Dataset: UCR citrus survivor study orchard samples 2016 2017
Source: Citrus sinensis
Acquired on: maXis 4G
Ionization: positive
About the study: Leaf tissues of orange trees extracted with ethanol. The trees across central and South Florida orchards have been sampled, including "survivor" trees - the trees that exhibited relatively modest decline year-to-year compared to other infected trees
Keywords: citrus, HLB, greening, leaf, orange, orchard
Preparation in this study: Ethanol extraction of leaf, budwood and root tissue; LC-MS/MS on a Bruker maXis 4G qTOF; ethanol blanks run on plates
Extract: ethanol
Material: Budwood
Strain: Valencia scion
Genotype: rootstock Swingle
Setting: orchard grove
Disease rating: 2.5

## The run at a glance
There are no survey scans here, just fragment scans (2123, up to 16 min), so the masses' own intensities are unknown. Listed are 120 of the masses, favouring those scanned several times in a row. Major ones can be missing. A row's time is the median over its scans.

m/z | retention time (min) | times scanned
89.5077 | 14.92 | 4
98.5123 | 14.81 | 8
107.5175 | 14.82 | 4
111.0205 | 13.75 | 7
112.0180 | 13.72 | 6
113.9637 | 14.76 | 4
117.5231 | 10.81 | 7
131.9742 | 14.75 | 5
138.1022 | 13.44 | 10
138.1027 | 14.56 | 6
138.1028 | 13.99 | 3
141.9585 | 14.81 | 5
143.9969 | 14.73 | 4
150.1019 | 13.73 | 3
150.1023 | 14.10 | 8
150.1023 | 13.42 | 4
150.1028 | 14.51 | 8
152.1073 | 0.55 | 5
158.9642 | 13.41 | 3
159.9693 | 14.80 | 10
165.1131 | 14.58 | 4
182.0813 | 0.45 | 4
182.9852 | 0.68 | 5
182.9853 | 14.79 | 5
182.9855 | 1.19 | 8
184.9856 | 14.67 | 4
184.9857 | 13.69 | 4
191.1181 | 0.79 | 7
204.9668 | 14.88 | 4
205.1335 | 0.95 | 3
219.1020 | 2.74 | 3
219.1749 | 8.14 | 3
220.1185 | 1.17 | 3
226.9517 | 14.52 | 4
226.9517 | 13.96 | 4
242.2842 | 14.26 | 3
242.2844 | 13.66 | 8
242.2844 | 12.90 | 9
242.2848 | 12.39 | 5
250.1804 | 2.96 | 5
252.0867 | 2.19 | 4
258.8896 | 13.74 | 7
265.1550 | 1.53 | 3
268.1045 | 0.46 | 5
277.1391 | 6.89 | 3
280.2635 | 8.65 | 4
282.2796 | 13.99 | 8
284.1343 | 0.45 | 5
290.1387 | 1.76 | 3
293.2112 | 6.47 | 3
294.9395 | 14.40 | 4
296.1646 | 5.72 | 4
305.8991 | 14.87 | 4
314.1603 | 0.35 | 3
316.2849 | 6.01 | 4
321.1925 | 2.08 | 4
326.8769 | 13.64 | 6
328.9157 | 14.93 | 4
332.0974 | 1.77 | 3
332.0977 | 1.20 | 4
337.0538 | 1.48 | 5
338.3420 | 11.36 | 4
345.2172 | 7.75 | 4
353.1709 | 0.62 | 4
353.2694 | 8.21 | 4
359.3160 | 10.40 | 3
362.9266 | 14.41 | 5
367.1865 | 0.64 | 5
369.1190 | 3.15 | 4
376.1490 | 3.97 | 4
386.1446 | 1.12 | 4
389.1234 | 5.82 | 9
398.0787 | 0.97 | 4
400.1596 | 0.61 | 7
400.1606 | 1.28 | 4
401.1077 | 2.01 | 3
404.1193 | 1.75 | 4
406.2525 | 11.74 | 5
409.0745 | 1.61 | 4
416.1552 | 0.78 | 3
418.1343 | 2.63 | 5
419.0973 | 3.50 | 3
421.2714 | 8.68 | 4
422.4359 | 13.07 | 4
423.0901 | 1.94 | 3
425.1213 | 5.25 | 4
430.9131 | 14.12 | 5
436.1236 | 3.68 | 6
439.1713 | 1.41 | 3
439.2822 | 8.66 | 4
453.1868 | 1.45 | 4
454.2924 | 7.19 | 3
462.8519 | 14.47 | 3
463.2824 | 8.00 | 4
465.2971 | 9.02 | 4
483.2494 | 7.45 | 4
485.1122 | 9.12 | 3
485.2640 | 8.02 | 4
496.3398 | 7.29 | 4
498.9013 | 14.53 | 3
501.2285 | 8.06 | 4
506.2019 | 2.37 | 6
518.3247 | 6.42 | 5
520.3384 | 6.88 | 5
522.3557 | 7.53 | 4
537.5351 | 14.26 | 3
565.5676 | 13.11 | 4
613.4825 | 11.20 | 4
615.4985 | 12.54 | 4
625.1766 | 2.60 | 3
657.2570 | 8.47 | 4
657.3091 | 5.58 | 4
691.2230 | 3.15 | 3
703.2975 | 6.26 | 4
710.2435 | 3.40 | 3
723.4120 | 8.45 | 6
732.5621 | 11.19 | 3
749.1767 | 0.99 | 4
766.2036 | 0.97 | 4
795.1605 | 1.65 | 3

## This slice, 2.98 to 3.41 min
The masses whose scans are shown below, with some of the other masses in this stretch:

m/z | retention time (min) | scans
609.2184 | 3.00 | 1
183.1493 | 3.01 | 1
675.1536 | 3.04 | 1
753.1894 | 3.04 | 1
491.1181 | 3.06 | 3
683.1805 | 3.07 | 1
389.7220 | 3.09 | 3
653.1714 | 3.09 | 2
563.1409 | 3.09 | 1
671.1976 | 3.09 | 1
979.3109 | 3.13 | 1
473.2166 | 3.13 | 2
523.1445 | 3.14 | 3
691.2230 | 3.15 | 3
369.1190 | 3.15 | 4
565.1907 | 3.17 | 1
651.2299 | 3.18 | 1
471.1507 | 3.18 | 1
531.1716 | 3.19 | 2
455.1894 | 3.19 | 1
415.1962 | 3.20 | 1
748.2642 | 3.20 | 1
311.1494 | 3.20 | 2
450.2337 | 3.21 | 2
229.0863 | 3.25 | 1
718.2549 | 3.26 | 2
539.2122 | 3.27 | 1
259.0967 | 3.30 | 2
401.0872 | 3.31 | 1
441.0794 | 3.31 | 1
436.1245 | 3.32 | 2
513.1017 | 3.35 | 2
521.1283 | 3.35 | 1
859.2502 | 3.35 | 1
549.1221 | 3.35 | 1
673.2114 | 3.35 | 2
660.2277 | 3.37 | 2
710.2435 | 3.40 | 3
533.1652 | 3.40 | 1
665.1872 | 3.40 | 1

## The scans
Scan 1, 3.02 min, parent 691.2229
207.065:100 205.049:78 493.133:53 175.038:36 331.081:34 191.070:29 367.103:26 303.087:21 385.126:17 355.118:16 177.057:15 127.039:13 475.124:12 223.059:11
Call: Likely formula C31H40O16 ([M+Na]+, ion C31H40NaO16+). A better scan would help confirm this.

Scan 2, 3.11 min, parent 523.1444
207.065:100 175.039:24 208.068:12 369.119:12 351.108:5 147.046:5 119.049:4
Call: Fragments: 207.065 C11H11O4+, 175.039 C10H7O3+. Likely formula C24H26O13 ([M+H]+, ion C24H27O13+). Class: Organooxygen compounds.

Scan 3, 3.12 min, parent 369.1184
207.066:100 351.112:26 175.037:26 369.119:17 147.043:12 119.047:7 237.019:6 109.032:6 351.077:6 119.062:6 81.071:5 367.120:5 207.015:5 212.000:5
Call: Fragment formulas: 207.066 C11H11O4+, 81.071 C6H9+. Ion formula C17H21O9+; adduct and structure open. Class: Cinnamic acids and derivatives. May be an in-source fragment.

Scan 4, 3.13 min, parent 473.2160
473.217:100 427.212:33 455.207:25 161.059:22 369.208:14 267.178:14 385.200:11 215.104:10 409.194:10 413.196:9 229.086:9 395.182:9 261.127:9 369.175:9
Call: Neutral losses: H2O to 455.207, CH2O2 to 427.212, C2H4O2 to 413.196. Peaks explained: 455.207 C26H31O7+, 427.212 C25H31O6+, 369.208 C23H29O4+, 161.059 C10H9O2+. Likely formula C26H32O8 ([M+H]+, ion C26H33O8+).
Candidates for C26H32O8 [M+H]+, with the chance of each:
0.20 Obacunoic acid, CC(C)(O)C1CC(=O)C2(C)C(CCC3(C)C(c4ccoc4)OC(=O)C4OC432)C1(C)C=CC(=O)O
0.11 CC1(C)OC2CC(=O)OCC23C1CC(O)C1(C)C3CCC2(C)C(c3ccoc3)OC(=O)C3OC321
0.69 something else

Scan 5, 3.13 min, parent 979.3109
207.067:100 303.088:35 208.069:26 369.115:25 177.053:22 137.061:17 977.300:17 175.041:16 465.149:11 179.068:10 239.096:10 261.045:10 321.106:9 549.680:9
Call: Assigned product ions: 369.115 C24H17O4+, 303.088 C16H15O6+, 207.067 C11H11O4+, 137.061 C8H9O2+. Best ion formula, uncertain: C45H55O24+.

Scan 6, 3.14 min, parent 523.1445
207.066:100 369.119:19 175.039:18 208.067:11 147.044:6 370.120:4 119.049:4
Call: Peaks explained: 369.119 C17H21O9+, 207.066 C11H11O4+, 175.039 C10H7O3+. Likely formula C24H26O13 ([M+H]+, ion C24H27O13+). Class: Organooxygen compounds.

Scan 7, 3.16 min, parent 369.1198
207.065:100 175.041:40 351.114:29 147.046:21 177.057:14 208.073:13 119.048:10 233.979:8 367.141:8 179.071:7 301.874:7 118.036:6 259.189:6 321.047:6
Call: Likely formula C17H20O9 ([M+H]+, ion C17H21O9+). Class: Cinnamic acids and derivatives.

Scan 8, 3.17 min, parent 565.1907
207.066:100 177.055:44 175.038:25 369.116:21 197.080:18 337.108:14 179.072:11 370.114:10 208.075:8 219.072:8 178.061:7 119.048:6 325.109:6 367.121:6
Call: Assigned ions: 337.108 C20H17O5+, 207.066 C11H11O4+, 197.080 C10H13O4+, 179.072 C10H11O3+, 177.055 C10H9O3+, 175.038 C10H7O3+. Best ion formula, uncertain: C27H33O13+.

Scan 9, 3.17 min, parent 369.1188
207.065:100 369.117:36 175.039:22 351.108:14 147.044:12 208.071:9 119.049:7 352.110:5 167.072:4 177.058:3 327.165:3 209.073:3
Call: Assigned ions: 351.108 C17H19O8+, 207.065 C11H11O4+, 175.039 C10H7O3+, 167.072 C9H11O3+, 147.044 C9H7O2+, 119.049 C8H7O+. Ion formula C17H21O9+; adduct and structure open. Class: Cinnamic acids and derivatives.

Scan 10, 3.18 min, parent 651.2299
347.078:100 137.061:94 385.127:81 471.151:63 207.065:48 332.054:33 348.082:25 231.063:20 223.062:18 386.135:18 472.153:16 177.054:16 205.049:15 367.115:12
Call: Best ion formula, uncertain: C31H39O15+.
Candidates for C31H38O15 [M+H]+, with the chance of each:
0.10 COc1cc(C2Oc3c(OC)cc(C=CC(=O)OCC4OC(OC(C)(C)C(=O)O)C(O)C(O)C4O)cc3C2CO)cc(OC)c1O (in silico)
0.90 something else

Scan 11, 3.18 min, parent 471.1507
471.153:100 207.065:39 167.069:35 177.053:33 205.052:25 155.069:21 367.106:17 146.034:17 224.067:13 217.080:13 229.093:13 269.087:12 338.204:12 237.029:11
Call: Best ion formula, uncertain: C21H27O12+. A better scan would help confirm this.

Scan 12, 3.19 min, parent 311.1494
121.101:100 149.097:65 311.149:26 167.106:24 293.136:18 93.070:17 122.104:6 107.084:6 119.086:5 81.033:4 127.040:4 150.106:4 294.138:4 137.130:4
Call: Peaks explained: 167.106 C10H15O2+, 149.097 C10H13O+, 121.101 C9H13+, 119.086 C9H11+, 107.084 C8H11+, 93.070 C7H9+. Ion formula C16H23O6+; adduct and structure open. May be an in-source fragment.

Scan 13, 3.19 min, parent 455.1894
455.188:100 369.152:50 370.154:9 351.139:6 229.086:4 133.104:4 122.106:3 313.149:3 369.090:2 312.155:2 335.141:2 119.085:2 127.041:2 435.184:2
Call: Likely formula C20H32O10 ([M+Na]+, ion C20H32NaO10+). A better scan would help confirm this.

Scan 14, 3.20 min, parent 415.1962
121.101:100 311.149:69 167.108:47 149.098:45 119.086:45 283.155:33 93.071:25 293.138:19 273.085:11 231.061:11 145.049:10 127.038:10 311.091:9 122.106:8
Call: Assigned product ions: 311.149 C16H23O6+, 121.101 C9H13+. Ion formula C20H31O9+; adduct and structure open.

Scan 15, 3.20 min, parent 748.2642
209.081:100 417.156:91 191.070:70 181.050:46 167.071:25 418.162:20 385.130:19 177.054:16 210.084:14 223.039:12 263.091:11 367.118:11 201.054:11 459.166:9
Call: Best ion formula, uncertain: C32H46NO19+. A better scan would help confirm this.

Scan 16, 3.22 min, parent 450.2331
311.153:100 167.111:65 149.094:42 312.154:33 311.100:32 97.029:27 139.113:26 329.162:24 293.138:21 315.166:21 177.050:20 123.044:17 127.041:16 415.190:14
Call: Appears at about the same time as scan 13, and together they fit one molecule, C20H32O10, as [M+Na]+ there and [M+NH4]+ here. That would make the ion C20H36NO10+.

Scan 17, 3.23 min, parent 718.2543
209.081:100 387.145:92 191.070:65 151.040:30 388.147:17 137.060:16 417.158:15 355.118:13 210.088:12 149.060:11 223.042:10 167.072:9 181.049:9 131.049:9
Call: Candidate ion formulas, none certain: C31H44NO18+, score 0.45.

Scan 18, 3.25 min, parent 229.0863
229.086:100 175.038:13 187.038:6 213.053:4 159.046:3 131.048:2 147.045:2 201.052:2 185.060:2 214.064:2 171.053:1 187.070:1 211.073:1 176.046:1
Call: Fragments: 187.038 C11H7O3+, 185.060 C12H9O2+, 175.038 C10H7O3+, 159.046 C10H7O2+, 147.045 C9H7O2+. Likely formula C14H12O3 ([M+H]+, ion C14H13O3+).
Candidates for C14H12O3 [M+H]+, with the chance of each:
0.19 Seselin, CC1(C)C=Cc2c(ccc3ccc(=O)oc23)O1
0.11 Xanthyletin, CC1(C)C=Cc2cc3ccc(=O)oc3cc2O1
0.70 something else

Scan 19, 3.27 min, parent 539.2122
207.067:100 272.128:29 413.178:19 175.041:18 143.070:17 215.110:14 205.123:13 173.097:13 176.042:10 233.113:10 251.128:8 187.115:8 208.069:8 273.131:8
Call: Fragments: 413.178 C20H29O9+, 207.067 C11H11O4+, 205.123 C13H17O2+, 175.041 C10H7O3+, 173.097 C12H13O+, 143.070 C7H11O3+. Ion formula C26H35O12+; adduct and structure open.

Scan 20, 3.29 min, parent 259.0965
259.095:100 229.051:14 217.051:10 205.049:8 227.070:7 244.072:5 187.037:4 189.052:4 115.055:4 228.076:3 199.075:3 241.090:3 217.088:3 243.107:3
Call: Fragment formulas: 229.051 C13H9O4+, 227.070 C14H11O3+, 217.051 C12H9O4+, 205.049 C11H9O4+. Ion formula C15H15O4+; adduct and structure open.

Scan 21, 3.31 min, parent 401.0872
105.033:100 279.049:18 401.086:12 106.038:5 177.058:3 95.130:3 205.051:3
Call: Assigned product ions: 279.049 C13H11O7+, 105.033 C7H5O+. Best ion formula, uncertain: C20H17O9+.

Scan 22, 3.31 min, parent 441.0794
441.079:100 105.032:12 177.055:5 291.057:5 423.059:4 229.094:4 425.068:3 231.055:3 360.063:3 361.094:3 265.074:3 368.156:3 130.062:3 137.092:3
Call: Ion formula C20H18NaO10+; adduct and structure open. This ion alone may not settle the call.

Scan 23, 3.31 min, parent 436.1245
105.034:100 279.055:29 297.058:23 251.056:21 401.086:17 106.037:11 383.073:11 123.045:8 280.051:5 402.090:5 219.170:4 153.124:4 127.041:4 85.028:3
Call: Assigned product ions: 401.086 C20H17O9+, 297.058 C13H13O8+, 251.056 C12H11O6+, 105.034 C7H5O+. Likely formula C20H18O10 ([M+NH4]+, ion C20H22NO10+). Class: Organooxygen compounds.
Candidates for C20H18O10 [M+NH4]+, with the chance of each:
0.14 O=C(OC(C(=O)O)C(O)C(O)C(OC(=O)c1ccccc1)C(=O)O)c1ccccc1 (in silico)
0.04 O=C(OC(C(=O)O)C(O)C(OC(=O)c1ccccc1)C(O)C(=O)O)c1ccccc1 (in silico)
0.82 something else

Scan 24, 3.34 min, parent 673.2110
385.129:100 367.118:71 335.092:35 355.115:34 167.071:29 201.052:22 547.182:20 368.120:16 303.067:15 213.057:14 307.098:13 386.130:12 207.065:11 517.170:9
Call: Assigned ions: 547.182 C27H31O12+, 385.129 C21H21O7+, 367.118 C21H19O6+, 335.092 C20H15O5+, 303.067 C19H11O4+, 167.071 C9H11O3+. Best ion formula, uncertain: C33H37O15+.

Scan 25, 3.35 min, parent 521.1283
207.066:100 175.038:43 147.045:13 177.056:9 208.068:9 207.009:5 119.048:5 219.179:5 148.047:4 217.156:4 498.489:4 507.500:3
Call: Assigned product ions: 207.066 C11H11O4+, 175.038 C10H7O3+, 147.045 C9H7O2+. Best ion formula, uncertain: C24H25O13+.
Candidates, with the chance of each:
0.08 COc1cc(C=CC(=O)OC(C(=O)O)C(Cc2ccc(O)c(O)c2)(OC(C)=O)C(=O)O)cc(OC)c1O as [M+H]+ (in silico)
0.04 COc1cc(C=CC(=O)OC2OC(COC(=O)c3cc(O)c(O)c(O)c3)C(O)C(O)C2O)cc(OC)c1O as [M+H-H2O]+
0.88 something else

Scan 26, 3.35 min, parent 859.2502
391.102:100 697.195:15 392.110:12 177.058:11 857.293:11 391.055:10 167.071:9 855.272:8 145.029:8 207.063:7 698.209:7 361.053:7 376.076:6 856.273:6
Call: Neutral losses: C6H10O5 to 697.195. Assigned product ions: 697.195 C31H37O18+, 391.102 C19H19O9+, 167.071 C9H11O3+, 145.029 C9H5O2+. Best ion formula, uncertain: C37H47O23+.
Candidates for C37H46O23 [M+H]+, with the chance of each:
0.14 COc1cc(-c2oc3c(OC)c(O)c(OC)c(OC)c3c(=O)c2OC2OC(COC(=O)CC(C)(O)CC(=O)OC3OC(CO)C(O)C(O)C3O)C(O)C(O)C2O)ccc1O
0.86 something else

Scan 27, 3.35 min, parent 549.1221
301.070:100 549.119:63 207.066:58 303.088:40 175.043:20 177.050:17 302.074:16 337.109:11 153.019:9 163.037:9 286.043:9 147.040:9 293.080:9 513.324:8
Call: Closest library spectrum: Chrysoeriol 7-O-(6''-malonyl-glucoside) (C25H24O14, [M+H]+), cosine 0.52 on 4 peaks; too weak to name it.

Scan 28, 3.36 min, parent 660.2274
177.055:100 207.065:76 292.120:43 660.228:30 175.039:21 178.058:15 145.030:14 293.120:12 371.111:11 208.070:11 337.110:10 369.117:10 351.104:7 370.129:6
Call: Fragments: 292.120 C15H18NO5+, 207.065 C11H11O4+, 177.055 C10H9O3+, 175.039 C10H7O3+. Likely formula C32H37NO14 ([M+H]+, ion C32H38NO14+).

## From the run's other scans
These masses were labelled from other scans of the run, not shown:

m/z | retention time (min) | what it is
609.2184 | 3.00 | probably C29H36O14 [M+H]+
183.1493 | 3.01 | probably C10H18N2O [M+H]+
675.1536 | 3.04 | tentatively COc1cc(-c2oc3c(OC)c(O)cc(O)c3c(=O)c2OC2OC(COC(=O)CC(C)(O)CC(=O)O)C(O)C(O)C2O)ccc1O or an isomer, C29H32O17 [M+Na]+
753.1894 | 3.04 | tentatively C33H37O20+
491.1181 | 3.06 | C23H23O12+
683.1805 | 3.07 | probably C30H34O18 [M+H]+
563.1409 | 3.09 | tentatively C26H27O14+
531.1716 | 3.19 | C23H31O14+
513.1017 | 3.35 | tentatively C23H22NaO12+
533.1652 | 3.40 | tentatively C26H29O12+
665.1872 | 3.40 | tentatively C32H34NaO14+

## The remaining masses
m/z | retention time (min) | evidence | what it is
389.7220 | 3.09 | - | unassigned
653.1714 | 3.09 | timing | probably [M+H]+ of the molecule that gives 675.1536 (C29H32O17)
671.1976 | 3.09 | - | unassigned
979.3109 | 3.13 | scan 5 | tentatively C45H55O24+
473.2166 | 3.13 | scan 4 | probably C26H32O8 [M+H]+
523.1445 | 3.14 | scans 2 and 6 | probably C24H26O13 [M+H]+
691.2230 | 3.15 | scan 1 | probably C31H40O16 [M+Na]+
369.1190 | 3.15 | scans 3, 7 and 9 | probably C17H20O9 [M+H]+
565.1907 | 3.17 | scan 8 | tentatively C27H33O13+
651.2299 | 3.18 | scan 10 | tentatively C31H39O15+
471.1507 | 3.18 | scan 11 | tentatively C21H27O12+
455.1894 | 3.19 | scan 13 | probably C20H32O10 [M+Na]+
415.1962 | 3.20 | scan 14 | C20H31O9+
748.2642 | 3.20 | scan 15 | tentatively C32H46NO19+
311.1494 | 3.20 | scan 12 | C16H23O6+
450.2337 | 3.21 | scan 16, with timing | probably [M+NH4]+ of the molecule that gives 455.1894 (C20H32O10)
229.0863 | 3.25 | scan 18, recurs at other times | probably C14H12O3 [M+H]+ (perhaps background, or a peak's tail)
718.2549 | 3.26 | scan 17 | unassigned
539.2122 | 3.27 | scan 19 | C26H35O12+
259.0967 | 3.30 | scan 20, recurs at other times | C15H15O4+ (perhaps background, or a peak's tail)
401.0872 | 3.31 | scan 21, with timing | probably [M+H-H2O]+ of the molecule that gives 436.1245 (C20H18O10)
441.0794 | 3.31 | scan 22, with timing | probably [M+Na]+ of the molecule that gives 436.1245 (C20H18O10)
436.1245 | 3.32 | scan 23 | probably C20H18O10 [M+NH4]+
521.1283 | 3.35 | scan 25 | tentatively C24H25O13+
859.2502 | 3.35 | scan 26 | tentatively C37H47O23+
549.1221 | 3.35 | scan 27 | unassigned
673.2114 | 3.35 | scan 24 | tentatively C33H37O15+
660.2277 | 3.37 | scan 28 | probably C32H37NO14 [M+H]+
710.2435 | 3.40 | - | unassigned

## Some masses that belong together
- At 3.04 min, 2 masses probably come from one molecule, tentatively COc1cc(-c2oc3c(OC)c(O)cc(O)c3c(=O)c2OC2OC(COC(=O)CC(C)(O)CC(=O)O)C(O)C(O)C2O)ccc1O or an isomer (C29H32O17): 675.1536 [M+Na]+ and 653.1714 [M+H]+.
- At 3.19 min, 2 masses probably come from one molecule, C20H32O10: 455.1894 [M+Na]+ and 450.2337 [M+NH4]+.
- At 3.32 min, 3 masses probably come from one molecule, C20H18O10: 436.1245 [M+NH4]+, 441.0794 [M+Na]+ and 401.0872 [M+H-H2O]+.